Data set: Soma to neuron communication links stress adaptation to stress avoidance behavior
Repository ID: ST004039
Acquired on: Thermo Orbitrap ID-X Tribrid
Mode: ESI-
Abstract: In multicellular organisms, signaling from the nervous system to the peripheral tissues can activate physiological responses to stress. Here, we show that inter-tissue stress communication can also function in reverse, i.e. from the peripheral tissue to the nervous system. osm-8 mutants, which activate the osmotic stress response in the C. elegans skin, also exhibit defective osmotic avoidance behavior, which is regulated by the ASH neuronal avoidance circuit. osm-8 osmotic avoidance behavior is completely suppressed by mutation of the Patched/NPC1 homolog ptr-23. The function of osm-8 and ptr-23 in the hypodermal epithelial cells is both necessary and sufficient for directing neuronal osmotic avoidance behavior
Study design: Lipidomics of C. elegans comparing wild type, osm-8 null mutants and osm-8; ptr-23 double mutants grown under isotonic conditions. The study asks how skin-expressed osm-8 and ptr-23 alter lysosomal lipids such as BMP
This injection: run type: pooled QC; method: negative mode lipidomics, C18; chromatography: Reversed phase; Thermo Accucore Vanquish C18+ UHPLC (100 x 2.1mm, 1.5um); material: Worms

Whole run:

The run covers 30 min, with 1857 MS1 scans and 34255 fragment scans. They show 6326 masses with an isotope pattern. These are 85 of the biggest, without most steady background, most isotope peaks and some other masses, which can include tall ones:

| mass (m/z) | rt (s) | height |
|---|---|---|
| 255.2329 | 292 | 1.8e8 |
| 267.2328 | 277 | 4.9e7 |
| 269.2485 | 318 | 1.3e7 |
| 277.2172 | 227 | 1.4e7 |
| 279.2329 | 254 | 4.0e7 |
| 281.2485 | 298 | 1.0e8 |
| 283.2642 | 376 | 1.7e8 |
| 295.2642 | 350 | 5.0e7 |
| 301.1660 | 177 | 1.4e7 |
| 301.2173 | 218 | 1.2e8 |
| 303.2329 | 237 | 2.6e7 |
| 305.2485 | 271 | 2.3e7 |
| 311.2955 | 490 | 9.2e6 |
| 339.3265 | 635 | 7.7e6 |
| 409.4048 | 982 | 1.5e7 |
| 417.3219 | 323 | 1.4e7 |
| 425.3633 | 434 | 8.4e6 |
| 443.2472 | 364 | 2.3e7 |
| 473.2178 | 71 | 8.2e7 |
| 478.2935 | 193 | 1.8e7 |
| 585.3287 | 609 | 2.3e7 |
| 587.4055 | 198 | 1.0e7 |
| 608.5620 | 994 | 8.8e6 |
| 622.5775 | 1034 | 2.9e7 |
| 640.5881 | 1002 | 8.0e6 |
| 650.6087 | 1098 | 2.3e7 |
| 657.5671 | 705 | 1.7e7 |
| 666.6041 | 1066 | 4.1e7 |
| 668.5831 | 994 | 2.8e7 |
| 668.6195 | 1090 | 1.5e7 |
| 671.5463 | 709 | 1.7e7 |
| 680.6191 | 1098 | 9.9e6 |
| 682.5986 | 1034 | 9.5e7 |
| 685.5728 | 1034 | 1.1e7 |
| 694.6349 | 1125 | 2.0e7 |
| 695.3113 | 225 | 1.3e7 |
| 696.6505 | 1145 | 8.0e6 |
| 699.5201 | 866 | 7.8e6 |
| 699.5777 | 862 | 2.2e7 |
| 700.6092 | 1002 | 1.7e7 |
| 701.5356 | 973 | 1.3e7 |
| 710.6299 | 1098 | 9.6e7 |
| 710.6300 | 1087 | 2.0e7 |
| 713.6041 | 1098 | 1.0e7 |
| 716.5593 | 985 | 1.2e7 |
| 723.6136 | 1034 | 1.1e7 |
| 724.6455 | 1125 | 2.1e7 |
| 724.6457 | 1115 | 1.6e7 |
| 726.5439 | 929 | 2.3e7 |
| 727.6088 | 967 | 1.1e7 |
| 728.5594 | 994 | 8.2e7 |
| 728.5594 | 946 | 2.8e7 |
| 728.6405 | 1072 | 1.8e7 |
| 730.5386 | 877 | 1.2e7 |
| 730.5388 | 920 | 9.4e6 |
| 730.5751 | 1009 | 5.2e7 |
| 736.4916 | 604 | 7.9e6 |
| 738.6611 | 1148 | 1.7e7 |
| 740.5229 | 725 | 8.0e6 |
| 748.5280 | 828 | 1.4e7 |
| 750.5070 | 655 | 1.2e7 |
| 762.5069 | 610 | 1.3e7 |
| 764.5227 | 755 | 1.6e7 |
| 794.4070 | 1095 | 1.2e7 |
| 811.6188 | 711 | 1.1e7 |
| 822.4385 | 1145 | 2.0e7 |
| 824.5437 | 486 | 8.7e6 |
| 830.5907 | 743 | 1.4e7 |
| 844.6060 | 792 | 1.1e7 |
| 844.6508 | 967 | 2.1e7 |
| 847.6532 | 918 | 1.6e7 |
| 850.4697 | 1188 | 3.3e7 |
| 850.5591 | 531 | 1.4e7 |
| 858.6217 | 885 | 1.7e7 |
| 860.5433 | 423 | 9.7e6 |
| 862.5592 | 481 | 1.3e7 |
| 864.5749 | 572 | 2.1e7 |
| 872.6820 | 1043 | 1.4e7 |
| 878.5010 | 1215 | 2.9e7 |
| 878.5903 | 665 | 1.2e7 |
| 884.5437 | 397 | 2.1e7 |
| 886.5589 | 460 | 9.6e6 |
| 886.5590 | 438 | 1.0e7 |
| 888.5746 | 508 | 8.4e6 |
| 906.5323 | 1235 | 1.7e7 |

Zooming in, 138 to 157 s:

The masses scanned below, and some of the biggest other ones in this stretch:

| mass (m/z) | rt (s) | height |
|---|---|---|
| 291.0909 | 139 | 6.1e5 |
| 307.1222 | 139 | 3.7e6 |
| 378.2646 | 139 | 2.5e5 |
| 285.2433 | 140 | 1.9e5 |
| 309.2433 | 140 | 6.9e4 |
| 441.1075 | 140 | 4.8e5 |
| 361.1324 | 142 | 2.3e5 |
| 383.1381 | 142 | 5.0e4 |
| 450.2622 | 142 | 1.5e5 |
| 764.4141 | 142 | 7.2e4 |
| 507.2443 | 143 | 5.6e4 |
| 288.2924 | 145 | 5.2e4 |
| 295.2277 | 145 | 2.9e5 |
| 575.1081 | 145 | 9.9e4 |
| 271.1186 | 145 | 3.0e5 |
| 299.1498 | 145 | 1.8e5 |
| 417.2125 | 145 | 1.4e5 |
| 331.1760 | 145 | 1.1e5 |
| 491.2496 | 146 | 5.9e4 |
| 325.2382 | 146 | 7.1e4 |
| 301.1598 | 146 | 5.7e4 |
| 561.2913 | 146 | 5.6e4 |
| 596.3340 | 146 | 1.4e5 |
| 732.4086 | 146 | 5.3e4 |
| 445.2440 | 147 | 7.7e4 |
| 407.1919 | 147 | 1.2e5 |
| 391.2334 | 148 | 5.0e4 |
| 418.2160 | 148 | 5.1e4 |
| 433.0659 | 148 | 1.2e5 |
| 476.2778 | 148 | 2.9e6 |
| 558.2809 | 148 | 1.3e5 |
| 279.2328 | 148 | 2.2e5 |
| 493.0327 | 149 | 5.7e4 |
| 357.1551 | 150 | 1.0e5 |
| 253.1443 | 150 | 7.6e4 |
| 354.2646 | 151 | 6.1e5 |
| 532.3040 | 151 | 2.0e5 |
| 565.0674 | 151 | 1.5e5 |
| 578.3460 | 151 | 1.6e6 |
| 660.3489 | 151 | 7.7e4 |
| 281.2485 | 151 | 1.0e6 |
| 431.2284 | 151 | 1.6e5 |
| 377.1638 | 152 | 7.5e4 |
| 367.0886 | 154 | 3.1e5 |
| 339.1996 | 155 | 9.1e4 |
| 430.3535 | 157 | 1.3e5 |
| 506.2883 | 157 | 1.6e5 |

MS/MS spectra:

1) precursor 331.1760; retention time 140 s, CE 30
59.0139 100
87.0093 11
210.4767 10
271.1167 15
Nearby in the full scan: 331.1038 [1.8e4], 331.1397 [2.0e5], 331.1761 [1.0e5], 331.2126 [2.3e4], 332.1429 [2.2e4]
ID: Ion formula C16H27O7-; adduct and structure open. The spectrum may be mixed.
Assigned peaks: 59.0139 C2H3O2-; 87.0093 C3H3O3-

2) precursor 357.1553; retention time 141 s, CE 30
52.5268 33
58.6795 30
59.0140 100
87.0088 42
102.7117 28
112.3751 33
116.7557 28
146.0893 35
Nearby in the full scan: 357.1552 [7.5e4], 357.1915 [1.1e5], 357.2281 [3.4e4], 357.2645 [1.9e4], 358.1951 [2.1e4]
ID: Ion formula probably C17H25O8-. Much of the strong signal is not assigned to this ion. The spectrum may be mixed.

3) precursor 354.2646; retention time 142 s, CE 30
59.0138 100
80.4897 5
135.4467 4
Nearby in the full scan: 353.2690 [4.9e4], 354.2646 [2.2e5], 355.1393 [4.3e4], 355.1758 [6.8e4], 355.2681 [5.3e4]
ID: Ion formula C20H36NO4-; adduct and structure open. A better scan would help confirm this.
Assigned peaks: 59.0138 C2H3O2-

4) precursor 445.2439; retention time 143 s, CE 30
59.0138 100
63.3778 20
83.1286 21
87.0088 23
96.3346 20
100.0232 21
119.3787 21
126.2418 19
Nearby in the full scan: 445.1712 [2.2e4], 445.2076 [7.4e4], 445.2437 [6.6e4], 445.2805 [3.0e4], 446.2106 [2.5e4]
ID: Ion formula probably C22H37O9-. A better scan would help confirm this. The spectrum may be mixed.
Assigned peaks: 59.0138 C2H3O2-; 87.0088 C3H3O3-

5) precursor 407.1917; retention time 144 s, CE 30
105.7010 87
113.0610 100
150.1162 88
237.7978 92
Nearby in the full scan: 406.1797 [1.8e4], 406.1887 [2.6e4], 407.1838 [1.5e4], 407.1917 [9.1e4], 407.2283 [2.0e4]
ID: Ion formula C18H31O10-; adduct and structure open. Much of the strong signal is not assigned to this ion.

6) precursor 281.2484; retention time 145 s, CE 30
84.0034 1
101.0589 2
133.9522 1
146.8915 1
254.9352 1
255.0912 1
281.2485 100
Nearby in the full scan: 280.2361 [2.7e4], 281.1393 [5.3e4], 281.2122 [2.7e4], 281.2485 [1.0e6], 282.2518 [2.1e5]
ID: Ion formula probably C18H33O2-.

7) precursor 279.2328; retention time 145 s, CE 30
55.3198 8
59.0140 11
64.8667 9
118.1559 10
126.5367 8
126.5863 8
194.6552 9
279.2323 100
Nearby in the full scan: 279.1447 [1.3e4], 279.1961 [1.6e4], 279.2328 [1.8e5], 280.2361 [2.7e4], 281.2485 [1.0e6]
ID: Ion formula C18H31O2-; adduct and structure open. Another ion of the same compound would help confirm this.

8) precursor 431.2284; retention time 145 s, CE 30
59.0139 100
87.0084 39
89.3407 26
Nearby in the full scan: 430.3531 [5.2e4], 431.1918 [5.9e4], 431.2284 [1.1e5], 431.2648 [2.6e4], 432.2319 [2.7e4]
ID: Ion formula probably C21H35O9-. The spectrum may be mixed.
Assigned peaks: 59.0139 C2H3O2-; 87.0084 C3H3O3-

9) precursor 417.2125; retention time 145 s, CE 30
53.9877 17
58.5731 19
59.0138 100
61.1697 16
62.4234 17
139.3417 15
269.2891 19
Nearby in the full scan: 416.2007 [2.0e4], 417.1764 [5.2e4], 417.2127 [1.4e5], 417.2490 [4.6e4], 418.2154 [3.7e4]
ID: Ion formula C20H33O9-; adduct and structure open. A better scan would help confirm this. Much of the strong signal is not assigned to this ion.

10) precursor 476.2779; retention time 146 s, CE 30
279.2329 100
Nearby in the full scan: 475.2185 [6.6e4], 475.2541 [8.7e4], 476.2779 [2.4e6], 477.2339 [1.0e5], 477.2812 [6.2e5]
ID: C23H43NO7P-; most likely C23H44NO7P as [M-H]-. No structure assigned. Likely class: Glycerophospholipids.
Assigned peaks: 279.2329 C18H31O2- loss of C5H12NO5P

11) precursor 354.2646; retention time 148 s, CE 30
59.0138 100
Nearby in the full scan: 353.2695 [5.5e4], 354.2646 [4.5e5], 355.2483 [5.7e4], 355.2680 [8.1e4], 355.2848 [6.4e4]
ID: Ion formula C20H36NO4-; adduct and structure open.
Assigned peaks: 59.0138 C2H3O2-

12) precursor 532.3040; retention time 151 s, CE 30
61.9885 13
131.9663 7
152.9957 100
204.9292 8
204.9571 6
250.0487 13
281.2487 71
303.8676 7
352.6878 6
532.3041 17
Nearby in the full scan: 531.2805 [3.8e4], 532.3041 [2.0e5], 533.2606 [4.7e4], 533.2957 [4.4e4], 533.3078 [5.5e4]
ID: Ion formula probably C26H47NO8P-. Likely class: Glycerophospholipids.
Assigned peaks: 152.9957 C3H6O5P-; 250.0487 C8H13NO6P-; 281.2487 C18H33O2-; 532.3041 precursor

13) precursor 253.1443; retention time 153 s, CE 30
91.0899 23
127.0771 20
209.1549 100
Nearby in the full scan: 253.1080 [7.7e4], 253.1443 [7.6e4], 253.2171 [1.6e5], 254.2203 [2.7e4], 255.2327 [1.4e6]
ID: C14H21O4-; most likely C14H22O4 as [M-H]-. No structure assigned. The spectrum may be mixed.
Assigned peaks: 127.0771 C7H11O2- loss of C7H10O2; 209.1549 C13H21O2- loss of CO2
Ranked candidates for C14H22O4 [M-H]-: C=C1C(=O)OC(CCCCCCCC)C1C(=O)O (0.26); 4-methyl-2-octyl-5-oxo-2H-furan-3-carboxylic acid, CCCCCCCCC1OC(=O)C(C)=C1C(=O)O (0.03); not listed (0.71)

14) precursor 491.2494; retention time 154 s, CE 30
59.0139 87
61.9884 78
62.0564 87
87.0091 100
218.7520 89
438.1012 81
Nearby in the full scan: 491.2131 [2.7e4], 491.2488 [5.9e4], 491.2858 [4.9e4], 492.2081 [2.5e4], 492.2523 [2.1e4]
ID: Ion formula probably C23H39O11-. A better scan would help confirm this. Much of the strong signal is not assigned to this ion. The spectrum may be mixed.

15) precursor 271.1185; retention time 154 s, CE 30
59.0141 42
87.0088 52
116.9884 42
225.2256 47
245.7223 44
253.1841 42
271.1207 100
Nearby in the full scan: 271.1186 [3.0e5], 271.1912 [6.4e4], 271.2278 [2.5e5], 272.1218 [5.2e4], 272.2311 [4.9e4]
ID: Ion formula probably C13H19O6-. A better scan would help confirm this. The spectrum may be mixed.

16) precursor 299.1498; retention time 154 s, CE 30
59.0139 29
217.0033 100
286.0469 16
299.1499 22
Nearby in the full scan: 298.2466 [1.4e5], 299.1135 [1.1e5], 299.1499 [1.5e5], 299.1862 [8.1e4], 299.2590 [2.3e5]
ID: Ion formula probably C15H23O6-. Another ion of the same compound would help confirm this. The spectrum may be mixed.

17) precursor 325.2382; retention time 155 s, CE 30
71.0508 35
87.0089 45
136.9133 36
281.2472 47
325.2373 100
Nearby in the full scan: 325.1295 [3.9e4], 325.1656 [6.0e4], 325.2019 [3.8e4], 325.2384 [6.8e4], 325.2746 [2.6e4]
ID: Ion formula C19H33O4-; adduct and structure open. The spectrum may be mixed.

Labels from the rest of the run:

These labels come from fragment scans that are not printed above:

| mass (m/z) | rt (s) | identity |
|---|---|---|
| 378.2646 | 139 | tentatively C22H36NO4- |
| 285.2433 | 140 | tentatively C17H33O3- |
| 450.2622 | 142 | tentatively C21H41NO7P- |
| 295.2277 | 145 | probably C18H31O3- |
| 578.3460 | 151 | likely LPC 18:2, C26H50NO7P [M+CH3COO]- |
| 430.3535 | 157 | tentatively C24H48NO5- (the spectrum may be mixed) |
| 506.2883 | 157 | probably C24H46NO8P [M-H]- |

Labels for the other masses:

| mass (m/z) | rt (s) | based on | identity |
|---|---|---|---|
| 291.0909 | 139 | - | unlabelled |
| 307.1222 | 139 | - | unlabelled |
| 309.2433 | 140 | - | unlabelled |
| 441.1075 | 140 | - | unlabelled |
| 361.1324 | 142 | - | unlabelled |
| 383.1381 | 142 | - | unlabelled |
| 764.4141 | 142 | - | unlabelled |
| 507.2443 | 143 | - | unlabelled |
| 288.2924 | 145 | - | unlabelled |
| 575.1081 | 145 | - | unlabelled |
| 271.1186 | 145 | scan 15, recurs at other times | tentatively C13H19O6- (the spectrum may be mixed) (perhaps background, or a peak's tail) |
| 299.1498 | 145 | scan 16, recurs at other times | tentatively C15H23O6- (the spectrum may be mixed) (perhaps background, or a peak's tail) |
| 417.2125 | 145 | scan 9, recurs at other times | probably C20H33O9- (the spectrum may be mixed) (perhaps background, or a peak's tail) |
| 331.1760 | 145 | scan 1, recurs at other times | C16H27O7- (the spectrum may be mixed) (perhaps background, or a peak's tail) |
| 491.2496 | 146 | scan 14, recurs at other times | tentatively C23H39O11- (the spectrum may be mixed) (perhaps background, or a peak's tail) |
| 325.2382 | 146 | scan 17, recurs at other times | probably C19H33O4- (the spectrum may be mixed) (perhaps background, or a peak's tail) |
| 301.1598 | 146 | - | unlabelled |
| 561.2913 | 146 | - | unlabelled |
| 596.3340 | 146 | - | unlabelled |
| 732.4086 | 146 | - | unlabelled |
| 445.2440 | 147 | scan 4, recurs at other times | tentatively C22H37O9- (the spectrum may be mixed) (perhaps background, or a peak's tail) |
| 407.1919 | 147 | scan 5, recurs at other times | probably C18H31O10- (the spectrum may be mixed) (perhaps background, or a peak's tail) |
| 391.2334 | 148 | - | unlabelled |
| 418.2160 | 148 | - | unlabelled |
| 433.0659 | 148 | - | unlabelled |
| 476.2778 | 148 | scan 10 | probably C23H44NO7P [M-H]- |
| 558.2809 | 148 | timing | probably [M-H+CH3COONa]- of the molecule that gives 476.2778 (C23H44NO7P) |
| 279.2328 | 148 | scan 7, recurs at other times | probably C18H31O2- (perhaps background, or a peak's tail) |
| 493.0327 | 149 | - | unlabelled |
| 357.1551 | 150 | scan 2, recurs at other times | tentatively C17H25O8- (the spectrum may be mixed) (perhaps background, or a peak's tail) |
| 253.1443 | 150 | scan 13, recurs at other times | probably C14H22O4 [M-H]- (the spectrum may be mixed) (perhaps background, or a peak's tail) |
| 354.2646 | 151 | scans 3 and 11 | probably C20H36NO4- |
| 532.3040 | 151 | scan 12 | tentatively C26H47NO8P- |
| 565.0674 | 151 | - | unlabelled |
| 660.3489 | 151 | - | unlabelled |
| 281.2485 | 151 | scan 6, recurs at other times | tentatively C18H33O2- (perhaps background, or a peak's tail) |
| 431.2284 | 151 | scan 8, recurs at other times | tentatively C21H35O9- (the spectrum may be mixed) (perhaps background, or a peak's tail) |
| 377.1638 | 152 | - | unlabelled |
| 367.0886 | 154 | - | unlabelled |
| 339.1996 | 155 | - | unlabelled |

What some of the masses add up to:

- At 148 s, 2 masses probably come from one molecule, C23H44NO7P: 476.2778 [M-H]- and 558.2809 [M-H+CH3COONa]-.